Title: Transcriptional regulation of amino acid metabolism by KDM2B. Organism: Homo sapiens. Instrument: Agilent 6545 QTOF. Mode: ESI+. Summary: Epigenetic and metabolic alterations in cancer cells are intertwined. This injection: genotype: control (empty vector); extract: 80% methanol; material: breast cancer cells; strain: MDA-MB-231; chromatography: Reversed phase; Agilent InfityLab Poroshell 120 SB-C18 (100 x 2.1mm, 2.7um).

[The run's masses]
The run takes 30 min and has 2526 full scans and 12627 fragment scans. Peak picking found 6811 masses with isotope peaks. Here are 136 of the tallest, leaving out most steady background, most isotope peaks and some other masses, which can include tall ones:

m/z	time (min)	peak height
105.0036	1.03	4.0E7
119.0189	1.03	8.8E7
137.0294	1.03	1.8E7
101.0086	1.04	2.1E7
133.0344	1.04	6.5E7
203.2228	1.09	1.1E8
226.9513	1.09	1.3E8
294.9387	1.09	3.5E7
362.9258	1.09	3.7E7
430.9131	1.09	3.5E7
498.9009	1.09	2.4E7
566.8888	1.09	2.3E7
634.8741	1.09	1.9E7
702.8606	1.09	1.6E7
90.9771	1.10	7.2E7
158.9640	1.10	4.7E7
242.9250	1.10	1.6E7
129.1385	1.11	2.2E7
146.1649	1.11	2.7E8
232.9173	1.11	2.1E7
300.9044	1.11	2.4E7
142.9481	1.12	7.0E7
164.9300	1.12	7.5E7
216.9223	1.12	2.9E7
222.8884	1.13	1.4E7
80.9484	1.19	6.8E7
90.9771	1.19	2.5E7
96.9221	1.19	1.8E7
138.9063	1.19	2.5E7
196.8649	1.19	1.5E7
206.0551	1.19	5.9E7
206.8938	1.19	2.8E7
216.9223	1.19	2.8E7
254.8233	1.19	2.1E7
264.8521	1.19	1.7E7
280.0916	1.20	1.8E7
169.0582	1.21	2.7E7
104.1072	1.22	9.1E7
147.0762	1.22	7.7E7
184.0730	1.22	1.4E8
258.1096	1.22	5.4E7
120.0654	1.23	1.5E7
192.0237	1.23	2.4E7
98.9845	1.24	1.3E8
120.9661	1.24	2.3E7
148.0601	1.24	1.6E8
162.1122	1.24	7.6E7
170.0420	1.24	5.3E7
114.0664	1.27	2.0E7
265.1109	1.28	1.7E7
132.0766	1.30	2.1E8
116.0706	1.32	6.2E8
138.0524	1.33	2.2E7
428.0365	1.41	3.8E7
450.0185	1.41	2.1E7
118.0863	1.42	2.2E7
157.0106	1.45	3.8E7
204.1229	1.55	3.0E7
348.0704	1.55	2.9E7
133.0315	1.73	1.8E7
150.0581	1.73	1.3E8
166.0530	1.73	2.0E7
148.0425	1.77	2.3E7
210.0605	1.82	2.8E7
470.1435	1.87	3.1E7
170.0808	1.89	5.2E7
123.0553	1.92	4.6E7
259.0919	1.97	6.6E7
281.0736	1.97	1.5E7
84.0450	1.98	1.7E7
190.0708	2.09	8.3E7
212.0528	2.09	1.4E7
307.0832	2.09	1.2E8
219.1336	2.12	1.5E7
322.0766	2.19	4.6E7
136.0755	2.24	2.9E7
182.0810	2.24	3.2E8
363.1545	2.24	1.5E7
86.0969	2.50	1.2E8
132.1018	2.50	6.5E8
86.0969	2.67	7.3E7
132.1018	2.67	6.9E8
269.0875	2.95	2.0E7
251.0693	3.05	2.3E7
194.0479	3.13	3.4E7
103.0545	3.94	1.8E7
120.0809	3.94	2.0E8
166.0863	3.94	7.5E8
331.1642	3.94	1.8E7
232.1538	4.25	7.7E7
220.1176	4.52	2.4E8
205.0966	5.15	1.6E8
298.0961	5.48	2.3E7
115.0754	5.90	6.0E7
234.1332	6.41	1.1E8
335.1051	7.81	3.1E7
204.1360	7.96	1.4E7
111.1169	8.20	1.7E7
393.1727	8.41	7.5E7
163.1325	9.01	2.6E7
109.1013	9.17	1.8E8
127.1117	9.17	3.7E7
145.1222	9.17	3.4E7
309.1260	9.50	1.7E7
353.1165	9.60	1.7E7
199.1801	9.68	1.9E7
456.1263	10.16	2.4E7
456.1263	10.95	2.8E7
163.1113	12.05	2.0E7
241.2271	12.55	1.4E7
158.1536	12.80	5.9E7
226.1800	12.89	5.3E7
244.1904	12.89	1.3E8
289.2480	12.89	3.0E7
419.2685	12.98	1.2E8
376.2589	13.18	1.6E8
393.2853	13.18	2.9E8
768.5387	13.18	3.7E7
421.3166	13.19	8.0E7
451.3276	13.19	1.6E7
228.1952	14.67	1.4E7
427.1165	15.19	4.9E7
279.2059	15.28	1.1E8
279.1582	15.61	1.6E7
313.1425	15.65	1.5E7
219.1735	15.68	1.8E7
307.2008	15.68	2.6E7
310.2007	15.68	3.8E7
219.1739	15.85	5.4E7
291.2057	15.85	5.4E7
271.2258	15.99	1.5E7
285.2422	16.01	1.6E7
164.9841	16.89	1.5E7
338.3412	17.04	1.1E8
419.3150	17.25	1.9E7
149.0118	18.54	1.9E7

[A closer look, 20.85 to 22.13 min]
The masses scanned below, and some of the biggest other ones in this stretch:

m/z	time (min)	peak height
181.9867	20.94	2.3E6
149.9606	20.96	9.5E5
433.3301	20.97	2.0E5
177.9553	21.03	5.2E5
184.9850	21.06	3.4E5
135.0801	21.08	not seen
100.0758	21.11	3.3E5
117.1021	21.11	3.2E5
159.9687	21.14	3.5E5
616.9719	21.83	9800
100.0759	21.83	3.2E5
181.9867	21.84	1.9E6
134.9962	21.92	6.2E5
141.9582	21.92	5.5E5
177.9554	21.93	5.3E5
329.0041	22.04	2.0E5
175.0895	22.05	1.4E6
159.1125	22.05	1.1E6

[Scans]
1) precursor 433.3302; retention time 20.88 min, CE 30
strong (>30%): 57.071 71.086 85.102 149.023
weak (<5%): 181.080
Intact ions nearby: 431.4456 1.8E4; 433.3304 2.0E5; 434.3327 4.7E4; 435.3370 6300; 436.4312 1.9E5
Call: Likely formula C27H44O4 ([M+H]+, ion C27H45O4+). (p = 0.92). Class: Benzene and substituted derivatives.
Annotated peaks: 149.023: C8H5O3+; 85.102: C6H13+; 71.086: C5H11+; 57.071: C4H9+
Possible structures for C27H44O4 [M+H]+ (probability): 14% CC(C)CCCCCCCOC(=O)c1ccccc1C(=O)OCCCCCCC(C)C; 9% 2-O-decyl 1-O-nonyl benzene-1,2-dicarboxylate, CCCCCCCCCCOC(=O)c1ccccc1C(=O)OCCCCCCCCC; 77% none of these

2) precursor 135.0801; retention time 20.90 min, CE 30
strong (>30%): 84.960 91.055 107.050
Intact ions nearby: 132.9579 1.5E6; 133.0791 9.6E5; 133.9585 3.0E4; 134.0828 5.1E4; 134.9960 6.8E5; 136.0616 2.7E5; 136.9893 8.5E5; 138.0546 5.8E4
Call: The ion is C9H11O+. (p = 1.00).
Annotated peaks: 107.050: C7H7O+ (loss of C2H4); 91.055: C7H7+ (loss of C2H4O)
Possible structures for C9H10O [M+H]+ (probability): 12% anol, CC=Cc1ccc(O)cc1; 88% none of these

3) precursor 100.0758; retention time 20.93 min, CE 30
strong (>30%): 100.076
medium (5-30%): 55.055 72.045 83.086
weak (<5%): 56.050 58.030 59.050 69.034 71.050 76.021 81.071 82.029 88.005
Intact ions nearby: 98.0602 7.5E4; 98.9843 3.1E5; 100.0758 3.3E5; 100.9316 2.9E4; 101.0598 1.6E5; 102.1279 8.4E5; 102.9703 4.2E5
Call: Best ion formula, uncertain: C5H10NO+. (p = 0.85).
Annotated peaks: 100.076: C5H10NO+ precursor; 72.045: C3H6NO+ (loss of C2H4); 71.050: C4H7O+ (loss of CH3N); 69.034: C4H5O+ (loss of CH5N); 59.050: C3H7O+ (loss of C2H3N); 58.030: C2H4NO+ (loss of C3H6); 56.050: C3H6N+ (loss of C2H4O); 55.055: C4H7+ (loss of CH3NO)

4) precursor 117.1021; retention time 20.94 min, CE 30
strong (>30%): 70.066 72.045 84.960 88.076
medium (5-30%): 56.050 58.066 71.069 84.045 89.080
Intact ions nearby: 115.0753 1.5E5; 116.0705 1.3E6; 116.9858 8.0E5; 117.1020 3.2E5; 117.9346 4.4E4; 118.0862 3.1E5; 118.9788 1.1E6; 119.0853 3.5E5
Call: Likely formula C5H12N2O ([M+H]+, ion C5H13N2O+). (p = 0.90) The spectrum may be mixed.
Annotated peaks: 88.076: C4H10NO+ (loss of CH3N); 72.045: C3H6NO+ (loss of C2H7N); 70.066: C4H8N+ (loss of CH5NO); 58.066: C3H8N+ (loss of C2H5NO); 56.050: C3H6N+ (loss of C2H7NO)
Possible structures for C5H12N2O [M+H]+ (probability): 56% Tetramethylurea, CN(C)C(=O)N(C)C; 44% none of these

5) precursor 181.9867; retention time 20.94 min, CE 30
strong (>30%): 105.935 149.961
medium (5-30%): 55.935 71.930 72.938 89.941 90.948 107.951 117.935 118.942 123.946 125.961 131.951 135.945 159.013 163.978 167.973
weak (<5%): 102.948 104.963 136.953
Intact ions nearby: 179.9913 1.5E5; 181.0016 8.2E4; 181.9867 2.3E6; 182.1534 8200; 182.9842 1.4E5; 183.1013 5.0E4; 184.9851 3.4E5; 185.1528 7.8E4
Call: Likely inorganic or metal-containing ion. (p = 0.80)

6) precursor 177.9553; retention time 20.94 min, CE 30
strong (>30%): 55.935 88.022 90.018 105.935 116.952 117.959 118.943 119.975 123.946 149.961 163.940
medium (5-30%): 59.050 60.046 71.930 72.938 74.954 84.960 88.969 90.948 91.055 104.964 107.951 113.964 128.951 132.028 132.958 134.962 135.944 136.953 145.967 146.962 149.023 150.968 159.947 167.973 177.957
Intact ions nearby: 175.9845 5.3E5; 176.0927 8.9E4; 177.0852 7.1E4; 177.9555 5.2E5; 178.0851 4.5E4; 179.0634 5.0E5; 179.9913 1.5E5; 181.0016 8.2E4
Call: Likely inorganic or metal-containing ion. (p = 0.80)

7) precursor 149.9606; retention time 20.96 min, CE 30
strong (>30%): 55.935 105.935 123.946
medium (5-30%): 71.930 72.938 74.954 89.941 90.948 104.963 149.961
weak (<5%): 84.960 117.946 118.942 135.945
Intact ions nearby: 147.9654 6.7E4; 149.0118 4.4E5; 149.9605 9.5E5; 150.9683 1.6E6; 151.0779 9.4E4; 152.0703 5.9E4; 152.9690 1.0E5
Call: Likely inorganic or metal-containing ion. (p = 0.80)

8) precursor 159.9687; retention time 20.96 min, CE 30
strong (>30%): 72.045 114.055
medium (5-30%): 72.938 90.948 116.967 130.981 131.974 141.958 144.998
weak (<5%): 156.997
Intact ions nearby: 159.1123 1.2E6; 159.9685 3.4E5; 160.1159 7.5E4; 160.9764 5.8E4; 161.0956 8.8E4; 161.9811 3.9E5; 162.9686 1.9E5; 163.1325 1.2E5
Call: Likely inorganic or metal-containing ion. This scan alone may not settle the call. (p = 0.78)

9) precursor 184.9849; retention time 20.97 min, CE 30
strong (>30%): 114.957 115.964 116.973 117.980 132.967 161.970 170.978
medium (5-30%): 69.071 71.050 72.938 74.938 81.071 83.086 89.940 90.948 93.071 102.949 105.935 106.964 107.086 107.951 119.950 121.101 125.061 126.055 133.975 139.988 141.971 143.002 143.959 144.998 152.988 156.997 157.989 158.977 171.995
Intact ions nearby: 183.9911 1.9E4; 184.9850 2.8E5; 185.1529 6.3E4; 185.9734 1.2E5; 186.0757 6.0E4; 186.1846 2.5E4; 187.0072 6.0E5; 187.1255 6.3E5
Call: Likely inorganic or metal-containing ion. (p = 0.80)

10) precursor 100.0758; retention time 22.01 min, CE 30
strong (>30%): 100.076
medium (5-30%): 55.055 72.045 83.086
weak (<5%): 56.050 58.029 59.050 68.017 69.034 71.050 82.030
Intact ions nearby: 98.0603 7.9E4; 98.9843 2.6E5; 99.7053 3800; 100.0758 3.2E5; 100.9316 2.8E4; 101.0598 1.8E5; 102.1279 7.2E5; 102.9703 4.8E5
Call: Best ion formula, uncertain: C5H10NO+. (p = 0.85).
Annotated peaks: 100.076: C5H10NO+ precursor; 72.045: C3H6NO+ (loss of C2H4); 71.050: C4H7O+ (loss of CH3N); 69.034: C4H5O+ (loss of CH5N); 59.050: C3H7O+ (loss of C2H3N); 58.029: C2H4NO+ (loss of C3H6); 56.050: C3H6N+ (loss of C2H4O); 55.055: C4H7+ (loss of CH3NO)

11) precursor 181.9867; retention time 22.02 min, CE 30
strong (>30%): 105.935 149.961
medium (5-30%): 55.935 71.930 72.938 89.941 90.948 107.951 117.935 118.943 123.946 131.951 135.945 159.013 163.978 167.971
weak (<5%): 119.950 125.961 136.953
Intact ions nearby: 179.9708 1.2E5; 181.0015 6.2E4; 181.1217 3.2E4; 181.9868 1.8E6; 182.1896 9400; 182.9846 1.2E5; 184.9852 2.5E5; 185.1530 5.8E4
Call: Likely inorganic or metal-containing ion. (p = 0.80)

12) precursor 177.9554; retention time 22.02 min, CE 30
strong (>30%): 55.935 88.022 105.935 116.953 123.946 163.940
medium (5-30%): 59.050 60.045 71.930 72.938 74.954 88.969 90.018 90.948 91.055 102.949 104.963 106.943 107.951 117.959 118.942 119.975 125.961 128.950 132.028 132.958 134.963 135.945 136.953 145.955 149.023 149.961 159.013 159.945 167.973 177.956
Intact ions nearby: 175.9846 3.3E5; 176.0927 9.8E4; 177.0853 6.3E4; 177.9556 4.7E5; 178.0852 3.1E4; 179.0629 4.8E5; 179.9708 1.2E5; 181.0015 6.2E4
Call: Likely inorganic or metal-containing ion. (p = 0.80)

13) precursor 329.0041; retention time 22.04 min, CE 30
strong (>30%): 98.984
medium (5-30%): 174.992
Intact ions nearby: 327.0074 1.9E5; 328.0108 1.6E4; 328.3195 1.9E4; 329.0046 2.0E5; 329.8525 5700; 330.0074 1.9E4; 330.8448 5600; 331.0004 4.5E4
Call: Best ion formula, uncertain: C9H19Cl3O4P+. The selected precursor is its M+2 isotope peak. (p = 0.78)

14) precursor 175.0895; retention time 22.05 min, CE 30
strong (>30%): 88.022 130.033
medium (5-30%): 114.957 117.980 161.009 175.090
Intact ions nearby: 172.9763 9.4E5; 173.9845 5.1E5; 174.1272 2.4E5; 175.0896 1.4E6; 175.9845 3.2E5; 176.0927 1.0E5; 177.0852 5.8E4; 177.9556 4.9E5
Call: Likely formula C7H14N2OS ([M+H]+, ion C7H15N2OS+). (p = 0.89).
Annotated peaks: 175.090: C7H15N2OS+ precursor; 130.033: C5H8NOS+ (loss of C2H7N); 88.022: C3H6NS+ (loss of C4H9NO)
Possible structures for C7H14N2OS [M+H]+ (probability): 36% N,N-dimethylmorpholine-4-carbothioamide, CN(C)C(=S)N1CCOCC1; 64% none of these

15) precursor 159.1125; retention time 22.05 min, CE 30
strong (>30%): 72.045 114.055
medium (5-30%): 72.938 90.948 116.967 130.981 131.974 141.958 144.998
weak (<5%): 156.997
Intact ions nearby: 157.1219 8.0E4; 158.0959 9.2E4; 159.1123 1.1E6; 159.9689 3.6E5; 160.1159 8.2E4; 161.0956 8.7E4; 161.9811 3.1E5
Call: Tentatively N,N-dimethylmorpholine-4-carboxamide, CN(C)C(=O)N1CCOCC1 or a related isomer (C7H14N2O2, [M+H]+). (p = 0.51).
Annotated peaks: 114.055: C5H8NO2+ (loss of C2H7N); 72.045: C3H6NO+ (loss of C4H9NO)
Possible structures for C7H14N2O2 [M+H]+ (probability): 48% N,N-dimethylmorpholine-4-carboxamide, CN(C)C(=O)N1CCOCC1; 52% none of these

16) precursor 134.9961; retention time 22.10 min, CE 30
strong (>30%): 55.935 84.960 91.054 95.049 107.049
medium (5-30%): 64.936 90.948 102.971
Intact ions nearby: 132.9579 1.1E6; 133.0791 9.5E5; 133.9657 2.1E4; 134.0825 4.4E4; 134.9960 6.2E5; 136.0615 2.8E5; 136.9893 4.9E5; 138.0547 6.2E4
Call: Precursor loses CH4O to 102.971. Formula: undetermined. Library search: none.

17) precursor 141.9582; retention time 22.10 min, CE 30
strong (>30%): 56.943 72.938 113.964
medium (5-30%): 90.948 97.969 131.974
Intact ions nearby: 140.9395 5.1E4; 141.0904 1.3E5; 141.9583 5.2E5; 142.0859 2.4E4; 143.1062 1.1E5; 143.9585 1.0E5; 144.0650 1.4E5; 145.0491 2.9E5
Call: Likely inorganic or metal-containing ion. (p = 0.80)

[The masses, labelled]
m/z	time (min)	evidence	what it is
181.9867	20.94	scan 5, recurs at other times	probably an inorganic or metal-containing ion (perhaps background, or a peak's tail)
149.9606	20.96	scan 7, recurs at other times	probably an inorganic or metal-containing ion (perhaps background, or a peak's tail)
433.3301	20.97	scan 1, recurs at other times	probably C27H44O4 [M+H]+ (perhaps background, or a peak's tail)
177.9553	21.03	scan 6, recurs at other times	probably an inorganic or metal-containing ion (perhaps background, or a peak's tail)
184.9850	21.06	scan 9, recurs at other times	probably an inorganic or metal-containing ion (perhaps background, or a peak's tail)
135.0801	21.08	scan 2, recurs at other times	C9H11O+ (not in the survey scan, so doubtful) (perhaps background, or a peak's tail)
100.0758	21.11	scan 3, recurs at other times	tentatively C5H10NO+ (perhaps background, or a peak's tail)
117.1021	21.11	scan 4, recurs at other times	probably C5H12N2O [M+H]+ (the spectrum may be mixed) (perhaps background, or a peak's tail)
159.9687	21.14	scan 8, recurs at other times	probably an inorganic or metal-containing ion (perhaps background, or a peak's tail)
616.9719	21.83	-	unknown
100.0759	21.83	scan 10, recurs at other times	tentatively C5H10NO+ (perhaps background, or a peak's tail)
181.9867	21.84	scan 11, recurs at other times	probably an inorganic or metal-containing ion (perhaps background, or a peak's tail)
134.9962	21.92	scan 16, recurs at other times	unknown (perhaps background, or a peak's tail)
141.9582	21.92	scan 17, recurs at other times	probably an inorganic or metal-containing ion (perhaps background, or a peak's tail)
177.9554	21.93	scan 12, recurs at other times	probably an inorganic or metal-containing ion (perhaps background, or a peak's tail)
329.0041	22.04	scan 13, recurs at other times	perhaps an isotope peak of C9H19Cl3O4P+ (perhaps background, or a peak's tail)
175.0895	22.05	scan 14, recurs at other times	probably C7H14N2OS [M+H]+ (perhaps background, or a peak's tail)
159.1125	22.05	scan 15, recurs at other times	tentatively N,N-dimethylmorpholine-4-carboxamide or an isomer, C7H14N2O2 [M+H]+ (perhaps background, or a peak's tail)